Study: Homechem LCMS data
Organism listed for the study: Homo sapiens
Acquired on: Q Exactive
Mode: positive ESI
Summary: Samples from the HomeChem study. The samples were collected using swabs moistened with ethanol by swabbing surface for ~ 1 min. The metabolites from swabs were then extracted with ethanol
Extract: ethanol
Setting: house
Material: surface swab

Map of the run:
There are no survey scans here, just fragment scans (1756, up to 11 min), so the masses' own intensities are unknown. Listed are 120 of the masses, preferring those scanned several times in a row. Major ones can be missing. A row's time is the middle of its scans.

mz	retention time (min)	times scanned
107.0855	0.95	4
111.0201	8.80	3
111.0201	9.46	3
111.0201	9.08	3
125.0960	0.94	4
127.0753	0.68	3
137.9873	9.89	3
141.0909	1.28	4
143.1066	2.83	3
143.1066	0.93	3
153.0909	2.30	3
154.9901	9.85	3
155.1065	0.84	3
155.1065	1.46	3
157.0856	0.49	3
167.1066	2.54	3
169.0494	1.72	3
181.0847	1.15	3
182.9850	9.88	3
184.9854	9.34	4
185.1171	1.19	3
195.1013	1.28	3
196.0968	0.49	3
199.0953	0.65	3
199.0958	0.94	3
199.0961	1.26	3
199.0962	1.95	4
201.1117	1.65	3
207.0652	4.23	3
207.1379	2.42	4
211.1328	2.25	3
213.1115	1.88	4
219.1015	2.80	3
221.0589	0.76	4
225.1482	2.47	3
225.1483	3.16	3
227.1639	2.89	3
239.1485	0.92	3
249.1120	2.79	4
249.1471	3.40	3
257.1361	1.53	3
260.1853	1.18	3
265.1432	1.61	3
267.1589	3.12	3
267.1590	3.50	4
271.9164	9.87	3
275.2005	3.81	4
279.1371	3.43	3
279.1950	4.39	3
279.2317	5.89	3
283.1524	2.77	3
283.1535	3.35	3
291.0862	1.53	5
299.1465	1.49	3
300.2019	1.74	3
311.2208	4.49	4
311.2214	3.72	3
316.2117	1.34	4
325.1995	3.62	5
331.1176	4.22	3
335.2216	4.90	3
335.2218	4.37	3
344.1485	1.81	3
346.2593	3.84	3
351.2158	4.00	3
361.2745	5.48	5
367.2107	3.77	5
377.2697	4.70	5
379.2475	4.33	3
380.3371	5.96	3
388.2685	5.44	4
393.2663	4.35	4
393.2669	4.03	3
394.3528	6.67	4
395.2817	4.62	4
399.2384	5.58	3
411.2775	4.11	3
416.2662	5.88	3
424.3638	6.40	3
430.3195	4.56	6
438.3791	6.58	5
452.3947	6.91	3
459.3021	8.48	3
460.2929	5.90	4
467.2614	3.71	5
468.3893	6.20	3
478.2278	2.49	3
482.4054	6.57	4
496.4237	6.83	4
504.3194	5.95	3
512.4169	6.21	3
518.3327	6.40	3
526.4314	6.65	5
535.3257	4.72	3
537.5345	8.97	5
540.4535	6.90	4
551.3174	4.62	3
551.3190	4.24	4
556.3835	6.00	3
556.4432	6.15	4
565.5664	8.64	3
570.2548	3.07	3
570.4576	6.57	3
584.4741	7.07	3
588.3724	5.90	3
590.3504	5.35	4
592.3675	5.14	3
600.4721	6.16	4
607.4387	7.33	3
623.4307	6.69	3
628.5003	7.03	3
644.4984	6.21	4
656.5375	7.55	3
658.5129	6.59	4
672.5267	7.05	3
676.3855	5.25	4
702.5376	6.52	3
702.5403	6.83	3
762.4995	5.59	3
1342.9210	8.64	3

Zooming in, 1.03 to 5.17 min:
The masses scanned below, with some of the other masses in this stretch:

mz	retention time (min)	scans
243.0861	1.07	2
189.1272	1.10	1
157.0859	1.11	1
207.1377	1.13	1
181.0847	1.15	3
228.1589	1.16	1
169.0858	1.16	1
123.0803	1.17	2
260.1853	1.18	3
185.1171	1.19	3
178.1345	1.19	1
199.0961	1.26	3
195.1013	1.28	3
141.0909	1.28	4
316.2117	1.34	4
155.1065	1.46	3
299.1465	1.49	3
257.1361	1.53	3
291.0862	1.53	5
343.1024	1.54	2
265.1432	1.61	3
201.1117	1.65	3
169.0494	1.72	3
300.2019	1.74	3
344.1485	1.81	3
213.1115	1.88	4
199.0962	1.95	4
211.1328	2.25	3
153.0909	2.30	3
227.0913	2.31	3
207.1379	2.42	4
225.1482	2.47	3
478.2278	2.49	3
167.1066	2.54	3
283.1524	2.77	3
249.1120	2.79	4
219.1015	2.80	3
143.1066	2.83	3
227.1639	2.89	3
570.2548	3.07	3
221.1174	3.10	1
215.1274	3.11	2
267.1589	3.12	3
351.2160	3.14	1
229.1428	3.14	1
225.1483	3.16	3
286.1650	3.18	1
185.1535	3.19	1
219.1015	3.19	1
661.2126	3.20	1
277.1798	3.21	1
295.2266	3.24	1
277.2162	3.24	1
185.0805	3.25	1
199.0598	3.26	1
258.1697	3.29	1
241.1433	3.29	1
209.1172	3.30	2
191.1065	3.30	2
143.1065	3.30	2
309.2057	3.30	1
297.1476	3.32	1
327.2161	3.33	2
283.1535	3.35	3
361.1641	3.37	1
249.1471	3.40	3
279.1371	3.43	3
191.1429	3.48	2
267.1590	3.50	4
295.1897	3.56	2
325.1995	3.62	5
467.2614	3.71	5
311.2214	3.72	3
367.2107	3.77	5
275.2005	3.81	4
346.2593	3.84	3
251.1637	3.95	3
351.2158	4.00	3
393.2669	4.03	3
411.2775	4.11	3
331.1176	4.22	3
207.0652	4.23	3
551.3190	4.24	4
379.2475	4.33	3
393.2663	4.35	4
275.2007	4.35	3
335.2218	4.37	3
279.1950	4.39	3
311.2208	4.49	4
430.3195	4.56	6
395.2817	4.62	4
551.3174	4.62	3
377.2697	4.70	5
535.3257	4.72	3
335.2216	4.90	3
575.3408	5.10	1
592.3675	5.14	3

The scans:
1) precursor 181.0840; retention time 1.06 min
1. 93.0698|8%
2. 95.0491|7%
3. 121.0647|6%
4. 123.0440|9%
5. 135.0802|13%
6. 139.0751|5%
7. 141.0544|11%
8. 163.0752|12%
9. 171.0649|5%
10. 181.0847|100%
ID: Ion formula C10H13O3+; adduct and structure open.
Peak assignments: 93.0698: C7H9+ loss of C3H4O3; 95.0491: C6H7O+ loss of C4H6O2; 121.0647: C8H9O+ loss of C2H4O2; 123.0440: C7H7O2+ loss of C3H6O; 139.0751: C8H11O2+ loss of C2H2O; 141.0544: C7H9O3+ loss of C3H4; 163.0752: C10H11O2+ loss of H2O; 181.0847: C10H13O3+ precursor

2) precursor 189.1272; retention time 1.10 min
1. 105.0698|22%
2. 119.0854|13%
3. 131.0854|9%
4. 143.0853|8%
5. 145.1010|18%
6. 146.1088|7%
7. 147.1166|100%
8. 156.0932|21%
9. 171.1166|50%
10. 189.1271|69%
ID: Ion formula C13H17O+; adduct and structure open.
Peak assignments: 105.0698: C8H9+ loss of C5H8O; 119.0854: C9H11+ loss of C4H6O; 131.0854: C10H11+ loss of C3H6O; 143.0853: C11H11+ loss of C2H6O; 145.1010: C11H13+ loss of C2H4O; 147.1166: C11H15+ loss of C2H2O; 156.0932: C12H12+•; 171.1166: C13H15+ loss of H2O; 189.1271: C13H17O+ precursor

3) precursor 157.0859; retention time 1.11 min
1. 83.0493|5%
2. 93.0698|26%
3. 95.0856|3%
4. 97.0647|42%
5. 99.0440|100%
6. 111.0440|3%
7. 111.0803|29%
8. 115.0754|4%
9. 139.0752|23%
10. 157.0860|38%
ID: Ion formula C8H13O3+; adduct and structure open.
Peak assignments: 83.0493: C5H7O+ loss of C3H6O2; 93.0698: C7H9+ loss of CH2O2 + H2O; 97.0647: C6H9O+ loss of C2H4O2; 99.0440: C5H7O2+ loss of C3H6O; 111.0803: C7H11O+ loss of CH2O2; 139.0752: C8H11O2+ loss of H2O; 157.0860: C8H13O3+ precursor

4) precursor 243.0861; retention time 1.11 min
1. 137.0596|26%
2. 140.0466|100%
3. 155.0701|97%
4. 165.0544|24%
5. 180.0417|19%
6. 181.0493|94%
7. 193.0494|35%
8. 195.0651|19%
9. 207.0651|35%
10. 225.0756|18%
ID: Ion C11H15O6+, likely [M+H]+ of C11H14O6; structure open.
Candidates for C11H14O6 [M+H]+, with the chance of each: 2,3-dihydroxy-1-(4-hydroxy-3,5-dimethoxyphenyl)propan-1-one, COc1cc(C(=O)C(O)CO)cc(OC)c1O: 48%; methyl 2-hydroxy-2-(4-hydroxy-3,5-dimethoxyphenyl)acetate, COC(=O)C(O)c1cc(OC)c(O)c(OC)c1: 4%; not listed: 48%
Peak assignments: 137.0596: C8H9O2+ loss of C3H6O4; 140.0466: C7H8O3+•; 155.0701: C8H11O3+ loss of C3H4O3; 165.0544: C9H9O3+ loss of C2H6O3; 180.0417: C9H8O4+•; 181.0493: C9H9O4+ loss of C2H6O2; 193.0494: C10H9O4+; 195.0651: C10H11O4+ loss of CH4O2; 207.0651: C11H11O4+ loss of 2 H2O; 225.0756: C11H13O5+ loss of H2O

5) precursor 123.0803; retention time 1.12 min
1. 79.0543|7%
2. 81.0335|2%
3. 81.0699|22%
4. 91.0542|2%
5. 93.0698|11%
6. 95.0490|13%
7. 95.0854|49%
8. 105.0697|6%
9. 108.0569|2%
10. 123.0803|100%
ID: Ion formula C8H11O+; adduct and structure open.
Peak assignments: 79.0543: C6H7+ loss of C2H4O; 81.0335: C5H5O+ loss of C3H6; 81.0699: C6H9+ loss of C2H2O; 91.0542: C7H7+ loss of CH4O; 93.0698: C7H9+ loss of CH2O; 95.0490: C6H7O+ loss of C2H4; 95.0854: C7H11+ loss of CO; 105.0697: C8H9+ loss of H2O; 123.0803: C8H11O+ precursor

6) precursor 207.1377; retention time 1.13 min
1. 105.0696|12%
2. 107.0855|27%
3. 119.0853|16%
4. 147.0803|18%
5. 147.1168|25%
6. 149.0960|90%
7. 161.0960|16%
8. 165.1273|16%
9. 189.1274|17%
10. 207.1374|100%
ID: Ion C13H19O2+, likely [M+H]+ of C13H18O2; structure open.
Peak assignments: 105.0696: C8H9+ loss of C5H10O2; 107.0855: C8H11+ loss of C5H8O2; 119.0853: C9H11+ loss of C4H8O2; 147.0803: C10H11O+ loss of C3H8O; 147.1168: C11H15+ loss of C2H4O2; 149.0960: C10H13O+ loss of C3H6O; 161.0960: C11H13O+ loss of C2H6O; 165.1273: C11H17O+ loss of C2H2O; 189.1274: C13H17O+ loss of H2O; 207.1374: C13H19O2+ precursor

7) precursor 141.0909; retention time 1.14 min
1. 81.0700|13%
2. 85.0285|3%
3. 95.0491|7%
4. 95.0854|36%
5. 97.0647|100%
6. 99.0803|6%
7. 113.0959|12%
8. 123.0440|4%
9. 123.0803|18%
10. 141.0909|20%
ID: Ion formula C8H13O2+; adduct and structure open.
Peak assignments: 81.0700: C6H9+ loss of C2H4O2; 95.0491: C6H7O+ loss of C2H6O; 95.0854: C7H11+ loss of CH2O2; 97.0647: C6H9O+ loss of C2H4O; 99.0803: C6H11O+ loss of C2H2O; 113.0959: C7H13O+ loss of CO; 123.0803: C8H11O+ loss of H2O; 141.0909: C8H13O2+ precursor

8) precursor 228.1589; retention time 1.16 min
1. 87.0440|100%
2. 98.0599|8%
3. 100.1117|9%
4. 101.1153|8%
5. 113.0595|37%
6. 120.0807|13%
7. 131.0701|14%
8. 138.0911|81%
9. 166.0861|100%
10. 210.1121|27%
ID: Ion formula C12H22NO3+; adduct and structure open.
Peak assignments: 87.0440: C4H7O2+ loss of C8H15NO; 98.0599: C5H8NO+ loss of C7H14O2; 100.1117: C6H14N+ loss of C6H8O3; 113.0595: C6H9O2+ loss of C6H13NO; 120.0807: C8H10N+; 131.0701: C6H11O3+ loss of C6H11N; 138.0911: C8H12NO+ loss of C4H10O2; 166.0861: C9H12NO2+

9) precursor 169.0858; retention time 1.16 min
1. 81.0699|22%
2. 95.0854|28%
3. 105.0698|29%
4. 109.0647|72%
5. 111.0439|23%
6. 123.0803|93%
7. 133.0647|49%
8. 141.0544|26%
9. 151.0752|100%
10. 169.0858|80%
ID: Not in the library, but it fragments like Terrein (CC=CC1=CC(=O)C(O)C1O) offset by +14.0157 = +CH2. So [M+H]+ of C9H12O3. The link is tentative.
Peak assignments: 81.0699: C6H9+ loss of C3H4O3; 95.0854: C7H11+ loss of C2H2O3; 105.0698: C8H9+ loss of CH2O2 + H2O; 109.0647: C7H9O+ loss of C2H4O2; 111.0439: C6H7O2+ loss of C3H6O; 123.0803: C8H11O+ loss of CH2O2; 133.0647: C9H9O+ loss of 2 H2O; 151.0752: C9H11O2+ loss of H2O; 169.0858: C9H13O3+ precursor

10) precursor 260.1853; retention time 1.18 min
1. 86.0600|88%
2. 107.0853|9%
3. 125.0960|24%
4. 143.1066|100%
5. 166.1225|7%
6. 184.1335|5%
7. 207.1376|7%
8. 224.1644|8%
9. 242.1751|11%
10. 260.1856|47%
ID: Ion formula C13H26NO4+; adduct and structure open.
Peak assignments: 86.0600: C4H8NO+ loss of C9H18O3; 107.0853: C8H11+; 143.1066: C8H15O2+ loss of C5H11NO2; 166.1225: C10H16NO+; 184.1335: C10H18NO2+ loss of C3H8O2; 207.1376: C13H19O2+ loss of 2 H2O + NH3; 224.1644: C13H22NO2+ loss of 2 H2O; 242.1751: C13H24NO3+ loss of H2O; 260.1856: C13H26NO4+ precursor

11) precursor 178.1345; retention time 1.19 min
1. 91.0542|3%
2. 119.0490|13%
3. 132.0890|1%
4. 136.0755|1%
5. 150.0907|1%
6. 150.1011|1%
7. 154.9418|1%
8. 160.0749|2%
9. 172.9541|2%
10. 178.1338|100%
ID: Ion formula probably C10H16N3+.

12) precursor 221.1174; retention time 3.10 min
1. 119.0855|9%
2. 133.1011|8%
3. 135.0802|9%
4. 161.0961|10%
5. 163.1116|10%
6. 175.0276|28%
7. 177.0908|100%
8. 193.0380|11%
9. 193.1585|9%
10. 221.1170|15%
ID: Ion C13H17O3+, likely [M+H]+ of C13H16O3; structure open.
Peak assignments: 119.0855: C9H11+ loss of C4H6O3; 133.1011: C10H13+ loss of C3H4O3; 161.0961: C11H13O+ loss of C2H4O2; 163.1116: C11H15O+ loss of C2H2O2; 177.0908: C11H13O2+ loss of C2H4O; 221.1170: C13H17O3+ precursor

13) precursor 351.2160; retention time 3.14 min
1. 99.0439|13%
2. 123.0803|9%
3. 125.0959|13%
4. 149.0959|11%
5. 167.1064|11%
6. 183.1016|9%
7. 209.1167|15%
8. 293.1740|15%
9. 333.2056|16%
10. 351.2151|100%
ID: Ion formula C20H31O5+; adduct and structure open.
Peak assignments: 99.0439: C5H7O2+; 123.0803: C8H11O+; 149.0959: C10H13O+; 167.1064: C10H15O2+ loss of C10H16O3; 183.1016: C10H15O3+ loss of C10H16O2; 209.1167: C12H17O3+ loss of C8H14O2; 293.1740: C17H25O4+ loss of C3H6O; 333.2056: C20H29O4+ loss of H2O; 351.2151: C20H31O5+ precursor

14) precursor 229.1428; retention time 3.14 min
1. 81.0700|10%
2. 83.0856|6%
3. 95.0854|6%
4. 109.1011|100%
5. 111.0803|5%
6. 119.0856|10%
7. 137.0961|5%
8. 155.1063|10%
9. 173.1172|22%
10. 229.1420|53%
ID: Ion C12H21O4+, likely [M+H]+ of C12H20O4; structure open.
Peak assignments: 81.0700: C6H9+ loss of C6H12O4; 83.0856: C6H11+ loss of C6H10O4; 95.0854: C7H11+ loss of C5H10O4; 109.1011: C8H13+ loss of C4H8O4; 111.0803: C7H11O+ loss of C5H10O3; 119.0856: C9H11+; 137.0961: C9H13O+ loss of C3H8O3; 155.1063: C9H15O2+ loss of C3H6O2; 173.1172: C9H17O3+ loss of C3H4O; 229.1420: C12H21O4+ precursor

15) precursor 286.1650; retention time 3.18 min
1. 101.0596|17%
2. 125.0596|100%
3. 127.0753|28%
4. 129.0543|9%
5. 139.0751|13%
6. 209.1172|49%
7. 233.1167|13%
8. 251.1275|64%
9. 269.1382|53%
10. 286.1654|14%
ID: Ion C14H24NO5+, likely [M+NH4]+ of C14H20O5; structure open.
Candidates for C14H20O5 [M+NH4]+, with the chance of each: CC1(C2CCC(C3(C)CCC(=O)O3)O2)CCC(=O)O1: 47%; not listed: 53%
Peak assignments: 101.0596: C5H9O2+ loss of C9H15NO3; 125.0596: C7H9O2+ loss of C7H15NO3; 127.0753: C7H11O2+ loss of C7H13NO3; 129.0543: C6H9O3+ loss of C8H15NO2; 139.0751: C8H11O2+ loss of C6H13NO3; 209.1172: C12H17O3+ loss of C2H7NO2; 233.1167: C14H17O3+ loss of 2 H2O + NH3; 251.1275: C14H19O4+ loss of H2O + NH3; 269.1382: C14H21O5+ loss of NH3; 286.1654: C14H24NO5+ precursor

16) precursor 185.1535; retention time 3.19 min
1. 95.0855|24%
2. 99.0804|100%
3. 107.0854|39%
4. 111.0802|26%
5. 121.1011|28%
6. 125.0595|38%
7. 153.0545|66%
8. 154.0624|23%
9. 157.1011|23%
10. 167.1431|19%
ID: Ion C11H21O2+, likely [M+H]+ of C11H20O2; structure open.
Peak assignments: 95.0855: C7H11+ loss of C4H10O2; 99.0804: C6H11O+ loss of C5H10O; 107.0854: C8H11+; 111.0802: C7H11O+ loss of C4H10O; 167.1431: C11H19O+ loss of H2O

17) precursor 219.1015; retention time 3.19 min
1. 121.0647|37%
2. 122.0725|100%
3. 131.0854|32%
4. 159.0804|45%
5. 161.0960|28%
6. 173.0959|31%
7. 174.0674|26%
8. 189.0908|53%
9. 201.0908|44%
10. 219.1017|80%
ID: Ion formula C13H15O3+; adduct and structure open.
Peak assignments: 121.0647: C8H9O+ loss of C5H6O2; 122.0725: C8H10O+•; 131.0854: C10H11+ loss of C3H4O3; 159.0804: C11H11O+ loss of C2H4O2; 161.0960: C11H13O+ loss of C2H2O2; 173.0959: C12H13O+ loss of CH2O2; 174.0674: C11H10O2+•; 189.0908: C12H13O2+ loss of CH2O; 201.0908: C13H13O2+ loss of H2O; 219.1017: C13H15O3+ precursor

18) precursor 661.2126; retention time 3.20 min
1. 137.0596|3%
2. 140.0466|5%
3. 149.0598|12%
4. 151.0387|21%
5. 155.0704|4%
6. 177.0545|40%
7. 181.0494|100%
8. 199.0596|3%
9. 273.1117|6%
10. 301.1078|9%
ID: Ion formula C32H37O15+; adduct and structure open.
Peak assignments: 149.0598: C9H9O2+; 151.0387: C8H7O3+; 177.0545: C10H9O3+; 181.0494: C9H9O4+; 273.1117: C16H17O4+; 301.1078: C17H17O5+

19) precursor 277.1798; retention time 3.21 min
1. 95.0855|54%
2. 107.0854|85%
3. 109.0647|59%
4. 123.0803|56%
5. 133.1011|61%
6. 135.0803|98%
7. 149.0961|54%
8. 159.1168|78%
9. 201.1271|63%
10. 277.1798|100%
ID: Ion formula C17H25O3+; adduct and structure open.
Candidates for C17H24O3 [M+H]+, with the chance of each: CC(C=CC12OC1(C)CC(O)CC2(C)C)=CC=CC=O: 7%; CC(C=C=C1C(C)(C)CC(O)CC1(C)O)=CC=CC=O: 4%; not listed: 89%
Peak assignments: 95.0855: C7H11+ loss of C10H14O3; 107.0854: C8H11+ loss of C9H14O3; 109.0647: C7H9O+ loss of C10H16O2; 123.0803: C8H11O+ loss of C9H14O2; 133.1011: C10H13+ loss of C7H12O3; 149.0961: C10H13O+ loss of C7H12O2; 159.1168: C12H15+ loss of C5H10O3; 201.1271: C14H17O+ loss of C3H8O2; 277.1798: C17H25O3+ precursor

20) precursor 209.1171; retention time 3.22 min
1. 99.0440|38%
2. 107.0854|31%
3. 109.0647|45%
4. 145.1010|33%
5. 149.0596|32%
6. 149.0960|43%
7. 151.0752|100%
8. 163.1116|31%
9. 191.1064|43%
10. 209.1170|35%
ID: Ion formula C12H17O3+; adduct and structure open.
Peak assignments: 99.0440: C5H7O2+ loss of C7H10O; 107.0854: C8H11+ loss of C4H6O3; 109.0647: C7H9O+ loss of C5H8O2; 145.1010: C11H13+ loss of CH2O2 + H2O; 149.0596: C9H9O2+ loss of C3H8O; 149.0960: C10H13O+ loss of C2H4O2; 151.0752: C9H11O2+ loss of C3H6O; 163.1116: C11H15O+ loss of CH2O2; 191.1064: C12H15O2+ loss of H2O; 209.1170: C12H17O3+ precursor

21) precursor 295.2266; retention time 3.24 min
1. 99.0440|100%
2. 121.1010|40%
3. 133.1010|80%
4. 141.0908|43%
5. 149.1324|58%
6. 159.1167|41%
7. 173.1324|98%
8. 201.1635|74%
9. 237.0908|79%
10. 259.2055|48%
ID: Ion formula C18H31O3+; adduct and structure open.
Peak assignments: 99.0440: C5H7O2+ loss of C13H24O; 133.1010: C10H13+ loss of C8H18O3; 141.0908: C8H13O2+ loss of C10H18O; 149.1324: C11H17+ loss of C7H14O3; 159.1167: C12H15+; 201.1635: C15H21+; 259.2055: C18H27O+ loss of 2 H2O

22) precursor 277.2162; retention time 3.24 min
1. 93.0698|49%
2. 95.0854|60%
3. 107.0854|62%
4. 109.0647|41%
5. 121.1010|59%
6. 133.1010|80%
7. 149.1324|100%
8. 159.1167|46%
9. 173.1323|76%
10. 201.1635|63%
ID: Ion formula C18H29O2+; adduct and structure open.
Peak assignments: 93.0698: C7H9+ loss of C11H20O2; 95.0854: C7H11+ loss of C11H18O2; 107.0854: C8H11+ loss of C10H18O2; 109.0647: C7H9O+ loss of C11H20O; 133.1010: C10H13+ loss of C8H16O2; 149.1324: C11H17+ loss of C7H12O2; 159.1167: C12H15+ loss of C6H14O2; 173.1323: C13H17+ loss of C5H12O2; 201.1635: C15H21+ loss of C3H8O2

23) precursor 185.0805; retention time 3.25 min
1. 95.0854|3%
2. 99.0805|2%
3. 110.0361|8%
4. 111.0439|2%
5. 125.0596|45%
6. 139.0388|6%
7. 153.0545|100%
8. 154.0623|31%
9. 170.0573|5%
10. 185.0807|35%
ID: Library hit: 3,4,5-Trimethoxyphenol; C9H12O4; [M+H]+; COc1cc(O)cc(OC)c1OC.
Peak assignments: 111.0439: C6H7O2+ loss of C3H6O2; 125.0596: C7H9O2+ loss of C2H4O2; 139.0388: C7H7O3+ loss of C2H6O; 153.0545: C8H9O3+ loss of CH4O; 154.0623: C8H10O3+•; 185.0807: C9H13O4+ precursor

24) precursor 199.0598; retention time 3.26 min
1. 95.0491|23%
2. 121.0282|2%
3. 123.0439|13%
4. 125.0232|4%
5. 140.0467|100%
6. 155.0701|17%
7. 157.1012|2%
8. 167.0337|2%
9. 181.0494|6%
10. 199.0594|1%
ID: Putatively Syringic acid (C9H10O5, [M+H]+): COc1cc(C(=O)O)cc(OC)c1O.
Peak assignments: 95.0491: C6H7O+ loss of C3H4O4; 121.0282: C7H5O2+ loss of C2H6O3; 123.0439: C7H7O2+ loss of C2H4O3; 125.0232: C6H5O3+ loss of C3H6O2; 140.0467: C7H8O3+•; 155.0701: C8H11O3+ loss of CO2; 167.0337: C8H7O4+ loss of CH4O; 181.0494: C9H9O4+ loss of H2O; 199.0594: C9H11O5+ precursor

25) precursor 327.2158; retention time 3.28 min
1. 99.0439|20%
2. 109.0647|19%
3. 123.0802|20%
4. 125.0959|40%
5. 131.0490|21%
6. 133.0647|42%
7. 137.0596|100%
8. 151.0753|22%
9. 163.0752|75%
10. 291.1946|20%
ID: Ion formula probably C18H31O5+.
Peak assignments: 99.0439: C5H7O2+; 109.0647: C7H9O+; 123.0802: C8H11O+; 131.0490: C9H7O+; 133.0647: C9H9O+; 137.0596: C8H9O2+ loss of C10H22O3; 151.0753: C9H11O2+ loss of C9H20O3; 163.0752: C10H11O2+; 291.1946: C18H27O3+ loss of 2 H2O

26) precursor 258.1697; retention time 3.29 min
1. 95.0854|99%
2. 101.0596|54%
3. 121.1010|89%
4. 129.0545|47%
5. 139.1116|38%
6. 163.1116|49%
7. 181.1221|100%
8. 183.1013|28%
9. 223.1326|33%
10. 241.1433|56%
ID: Ion formula C13H24NO4+; adduct and structure open.
Peak assignments: 95.0854: C7H11+ loss of C6H13NO4; 101.0596: C5H9O2+ loss of C8H15NO2; 129.0545: C6H9O3+ loss of C7H15NO; 139.1116: C9H15O+ loss of C4H9NO3; 163.1116: C11H15O+; 181.1221: C11H17O2+ loss of C2H7NO2; 183.1013: C10H15O3+ loss of C3H9NO; 223.1326: C13H19O3+ loss of H2O + NH3; 241.1433: C13H21O4+ loss of NH3

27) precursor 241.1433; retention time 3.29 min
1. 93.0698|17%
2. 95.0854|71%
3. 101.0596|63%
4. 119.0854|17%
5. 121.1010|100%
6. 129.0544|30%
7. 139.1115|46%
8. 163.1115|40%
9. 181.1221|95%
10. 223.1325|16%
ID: Ion formula C13H21O4+; adduct and structure open.
Peak assignments: 93.0698: C7H9+ loss of C6H12O4; 95.0854: C7H11+ loss of C6H10O4; 101.0596: C5H9O2+ loss of C8H12O2; 119.0854: C9H11+ loss of C4H10O4; 129.0544: C6H9O3+ loss of C7H12O; 139.1115: C9H15O+ loss of C4H6O3; 163.1115: C11H15O+ loss of C2H6O3; 181.1221: C11H17O2+ loss of C2H4O2; 223.1325: C13H19O3+ loss of H2O

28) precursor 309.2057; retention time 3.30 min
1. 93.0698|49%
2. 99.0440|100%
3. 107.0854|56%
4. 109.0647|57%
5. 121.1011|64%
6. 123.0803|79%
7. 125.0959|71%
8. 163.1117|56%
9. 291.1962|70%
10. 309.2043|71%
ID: Ion formula C18H29O4+; adduct and structure open.
Peak assignments: 93.0698: C7H9+; 99.0440: C5H7O2+; 107.0854: C8H11+; 109.0647: C7H9O+; 123.0803: C8H11O+ loss of C10H18O3; 163.1117: C11H15O+ loss of C7H14O3; 291.1962: C18H27O3+ loss of H2O; 309.2043: C18H29O4+ precursor

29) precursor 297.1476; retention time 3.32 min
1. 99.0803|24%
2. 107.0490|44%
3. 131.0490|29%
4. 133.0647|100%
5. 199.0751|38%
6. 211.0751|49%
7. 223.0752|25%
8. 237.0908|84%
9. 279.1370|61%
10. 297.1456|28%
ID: Ion C19H21O3+, likely [M+H]+ of C19H20O3; structure open.
Peak assignments: 99.0803: C6H11O+ loss of C13H10O2; 107.0490: C7H7O+ loss of C12H14O2; 131.0490: C9H7O+ loss of C10H14O2; 133.0647: C9H9O+ loss of C10H12O2; 199.0751: C13H11O2+ loss of C6H10O; 211.0751: C14H11O2+ loss of C5H10O; 223.0752: C15H11O2+ loss of C4H10O; 237.0908: C16H13O2+ loss of C3H8O; 279.1370: C19H19O2+ loss of H2O; 297.1456: C19H21O3+ precursor

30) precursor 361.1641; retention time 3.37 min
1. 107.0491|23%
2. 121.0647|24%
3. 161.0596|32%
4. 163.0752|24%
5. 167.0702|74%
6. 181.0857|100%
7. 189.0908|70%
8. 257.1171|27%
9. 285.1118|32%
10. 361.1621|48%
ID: Ion formula C20H25O6+; adduct and structure open.
Peak assignments: 107.0491: C7H7O+; 121.0647: C8H9O+; 161.0596: C10H9O2+; 163.0752: C10H11O2+ loss of C10H14O4; 167.0702: C9H11O3+ loss of C11H14O3; 181.0857: C10H13O3+ loss of C10H12O3; 189.0908: C12H13O2+ loss of C8H12O4; 257.1171: C16H17O3+ loss of C4H8O3; 285.1118: C17H17O4+ loss of C3H8O2; 361.1621: C20H25O6+ precursor

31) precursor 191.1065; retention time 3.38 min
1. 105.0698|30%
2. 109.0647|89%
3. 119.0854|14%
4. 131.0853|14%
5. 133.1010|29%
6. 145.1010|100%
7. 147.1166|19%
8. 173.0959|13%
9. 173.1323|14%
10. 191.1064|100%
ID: Ion formula C12H15O2+; adduct and structure open.
Peak assignments: 105.0698: C8H9+ loss of C4H6O2; 109.0647: C7H9O+ loss of C5H6O; 119.0854: C9H11+ loss of C3H4O2; 131.0853: C10H11+ loss of C2H4O2; 133.1010: C10H13+ loss of C2H2O2; 145.1010: C11H13+ loss of CH2O2; 147.1166: C11H15+ loss of CO2; 173.0959: C12H13O+ loss of H2O; 191.1064: C12H15O2+ precursor

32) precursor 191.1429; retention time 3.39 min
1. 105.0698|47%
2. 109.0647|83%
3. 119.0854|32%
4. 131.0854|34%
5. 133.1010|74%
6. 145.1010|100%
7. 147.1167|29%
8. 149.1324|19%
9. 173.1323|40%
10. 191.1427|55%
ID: Ion formula C13H19O+; adduct and structure open.
Peak assignments: 105.0698: C8H9+ loss of C5H10O; 109.0647: C7H9O+ loss of C6H10; 119.0854: C9H11+ loss of C4H8O; 131.0854: C10H11+ loss of C3H8O; 133.1010: C10H13+ loss of C3H6O; 145.1010: C11H13+ loss of C2H6O; 147.1167: C11H15+ loss of C2H4O; 149.1324: C11H17+ loss of C2H2O; 173.1323: C13H17+ loss of H2O; 191.1427: C13H19O+ precursor

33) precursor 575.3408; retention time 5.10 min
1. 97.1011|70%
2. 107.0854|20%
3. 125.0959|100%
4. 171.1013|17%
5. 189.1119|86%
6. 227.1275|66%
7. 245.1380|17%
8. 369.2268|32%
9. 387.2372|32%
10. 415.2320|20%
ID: Ion formula probably C29H51O11+.
Peak assignments: 97.1011: C7H13+; 107.0854: C8H11+; 171.1013: C9H15O3+; 189.1119: C9H17O4+; 227.1275: C12H19O4+; 245.1380: C12H21O5+; 369.2268: C20H33O6+; 387.2372: C20H35O7+ loss of C9H16O4; 415.2320: C21H35O8+ loss of C8H16O3

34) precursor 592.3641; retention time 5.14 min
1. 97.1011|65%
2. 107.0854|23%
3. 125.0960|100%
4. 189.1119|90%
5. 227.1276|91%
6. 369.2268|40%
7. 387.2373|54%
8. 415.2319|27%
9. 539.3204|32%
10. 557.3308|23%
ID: Low-mass fragments fit 107.0854 C8H11+, 97.1011 C7H13+. No formula scored well. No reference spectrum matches.

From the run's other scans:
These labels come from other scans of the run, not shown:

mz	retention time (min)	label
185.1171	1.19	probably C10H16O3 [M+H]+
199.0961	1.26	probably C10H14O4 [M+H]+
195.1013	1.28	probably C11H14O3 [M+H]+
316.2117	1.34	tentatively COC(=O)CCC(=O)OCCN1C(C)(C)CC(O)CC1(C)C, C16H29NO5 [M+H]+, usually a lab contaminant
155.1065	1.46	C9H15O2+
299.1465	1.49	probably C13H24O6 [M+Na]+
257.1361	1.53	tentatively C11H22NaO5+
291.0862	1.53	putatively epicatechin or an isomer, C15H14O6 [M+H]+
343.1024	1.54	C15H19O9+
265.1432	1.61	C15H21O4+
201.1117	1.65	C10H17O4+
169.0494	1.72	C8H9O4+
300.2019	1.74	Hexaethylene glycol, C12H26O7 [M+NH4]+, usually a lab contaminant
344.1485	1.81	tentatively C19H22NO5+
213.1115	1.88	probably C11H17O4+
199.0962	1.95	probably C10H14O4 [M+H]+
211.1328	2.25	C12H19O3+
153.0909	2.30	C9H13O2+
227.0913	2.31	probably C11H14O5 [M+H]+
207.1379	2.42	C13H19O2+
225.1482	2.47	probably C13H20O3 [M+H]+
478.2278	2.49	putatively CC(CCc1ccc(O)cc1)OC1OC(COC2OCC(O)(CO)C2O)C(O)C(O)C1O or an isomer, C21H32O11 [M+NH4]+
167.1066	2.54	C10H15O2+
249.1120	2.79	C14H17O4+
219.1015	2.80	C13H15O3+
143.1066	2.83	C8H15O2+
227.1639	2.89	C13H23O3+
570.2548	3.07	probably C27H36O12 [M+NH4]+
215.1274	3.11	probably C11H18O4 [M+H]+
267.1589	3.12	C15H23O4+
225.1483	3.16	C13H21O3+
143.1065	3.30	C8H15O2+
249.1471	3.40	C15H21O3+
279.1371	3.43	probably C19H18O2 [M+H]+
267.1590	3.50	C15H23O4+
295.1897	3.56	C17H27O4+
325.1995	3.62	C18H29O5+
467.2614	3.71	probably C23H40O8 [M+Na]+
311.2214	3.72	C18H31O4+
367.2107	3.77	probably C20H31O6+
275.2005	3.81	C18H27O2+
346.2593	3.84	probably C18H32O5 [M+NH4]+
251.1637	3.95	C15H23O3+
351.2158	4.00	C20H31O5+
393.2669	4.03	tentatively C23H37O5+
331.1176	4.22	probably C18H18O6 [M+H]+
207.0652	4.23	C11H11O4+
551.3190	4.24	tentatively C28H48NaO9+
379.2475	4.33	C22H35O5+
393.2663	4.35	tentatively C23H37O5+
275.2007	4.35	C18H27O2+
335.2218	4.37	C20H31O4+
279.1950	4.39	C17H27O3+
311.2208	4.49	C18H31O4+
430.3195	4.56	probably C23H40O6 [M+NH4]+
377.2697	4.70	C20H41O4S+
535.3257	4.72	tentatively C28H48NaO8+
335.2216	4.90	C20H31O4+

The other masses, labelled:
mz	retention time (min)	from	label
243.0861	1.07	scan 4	probably C11H14O6 [M+H]+
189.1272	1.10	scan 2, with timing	probably [M+H-H2O]+ of the molecule that gives 207.1377 (C13H18O2)
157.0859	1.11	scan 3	C8H13O3+
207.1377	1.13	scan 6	probably C13H18O2 [M+H]+
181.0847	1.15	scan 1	C10H13O3+
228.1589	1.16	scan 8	C12H22NO3+
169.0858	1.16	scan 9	probably C9H12O3 [M+H]+
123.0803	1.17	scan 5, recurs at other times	C8H11O+ (perhaps background, or a peak's tail)
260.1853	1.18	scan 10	C13H26NO4+
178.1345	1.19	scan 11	tentatively C10H16N3+
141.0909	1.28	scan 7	C8H13O2+
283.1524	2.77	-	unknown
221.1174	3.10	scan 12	probably C13H16O3 [M+H]+
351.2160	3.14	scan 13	C20H31O5+
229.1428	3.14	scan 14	probably C12H20O4 [M+H]+
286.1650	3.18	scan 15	probably C14H20O5 [M+NH4]+
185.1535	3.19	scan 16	probably C11H20O2 [M+H]+
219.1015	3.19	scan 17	C13H15O3+
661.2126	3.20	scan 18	C32H37O15+
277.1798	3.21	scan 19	C17H25O3+
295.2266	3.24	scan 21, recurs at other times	C18H31O3+ (perhaps background, or a peak's tail)
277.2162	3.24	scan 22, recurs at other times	C18H29O2+ (perhaps background, or a peak's tail)
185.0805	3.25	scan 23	putatively 3,4,5-Trimethoxyphenol, C9H12O4 [M+H]+
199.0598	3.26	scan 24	putatively Syringic acid, C9H10O5 [M+H]+
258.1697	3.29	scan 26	C13H24NO4+
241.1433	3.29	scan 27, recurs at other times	C13H21O4+ (perhaps background, or a peak's tail)
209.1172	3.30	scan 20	C12H17O3+
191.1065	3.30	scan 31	C12H15O2+
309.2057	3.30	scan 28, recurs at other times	C18H29O4+ (perhaps background, or a peak's tail)
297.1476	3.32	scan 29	probably C19H20O3 [M+H]+
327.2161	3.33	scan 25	tentatively C18H31O5+
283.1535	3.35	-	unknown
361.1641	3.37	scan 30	C20H25O6+
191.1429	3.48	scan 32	C13H19O+
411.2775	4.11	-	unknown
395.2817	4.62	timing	probably [M+H-H2O]+ of the molecule that gives 430.3195 (C23H40O6)
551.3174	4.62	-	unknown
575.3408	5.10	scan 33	tentatively C29H51O11+
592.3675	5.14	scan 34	unknown

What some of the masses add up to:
- At 1.13 min, 2 masses probably come from one molecule, C13H18O2: 207.1377 [M+H]+ and 189.1272 [M+H-H2O]+.
- At 4.56 min, 2 masses probably come from one molecule, C23H40O6: 430.3195 [M+NH4]+ and 395.2817 [M+H-H2O]+.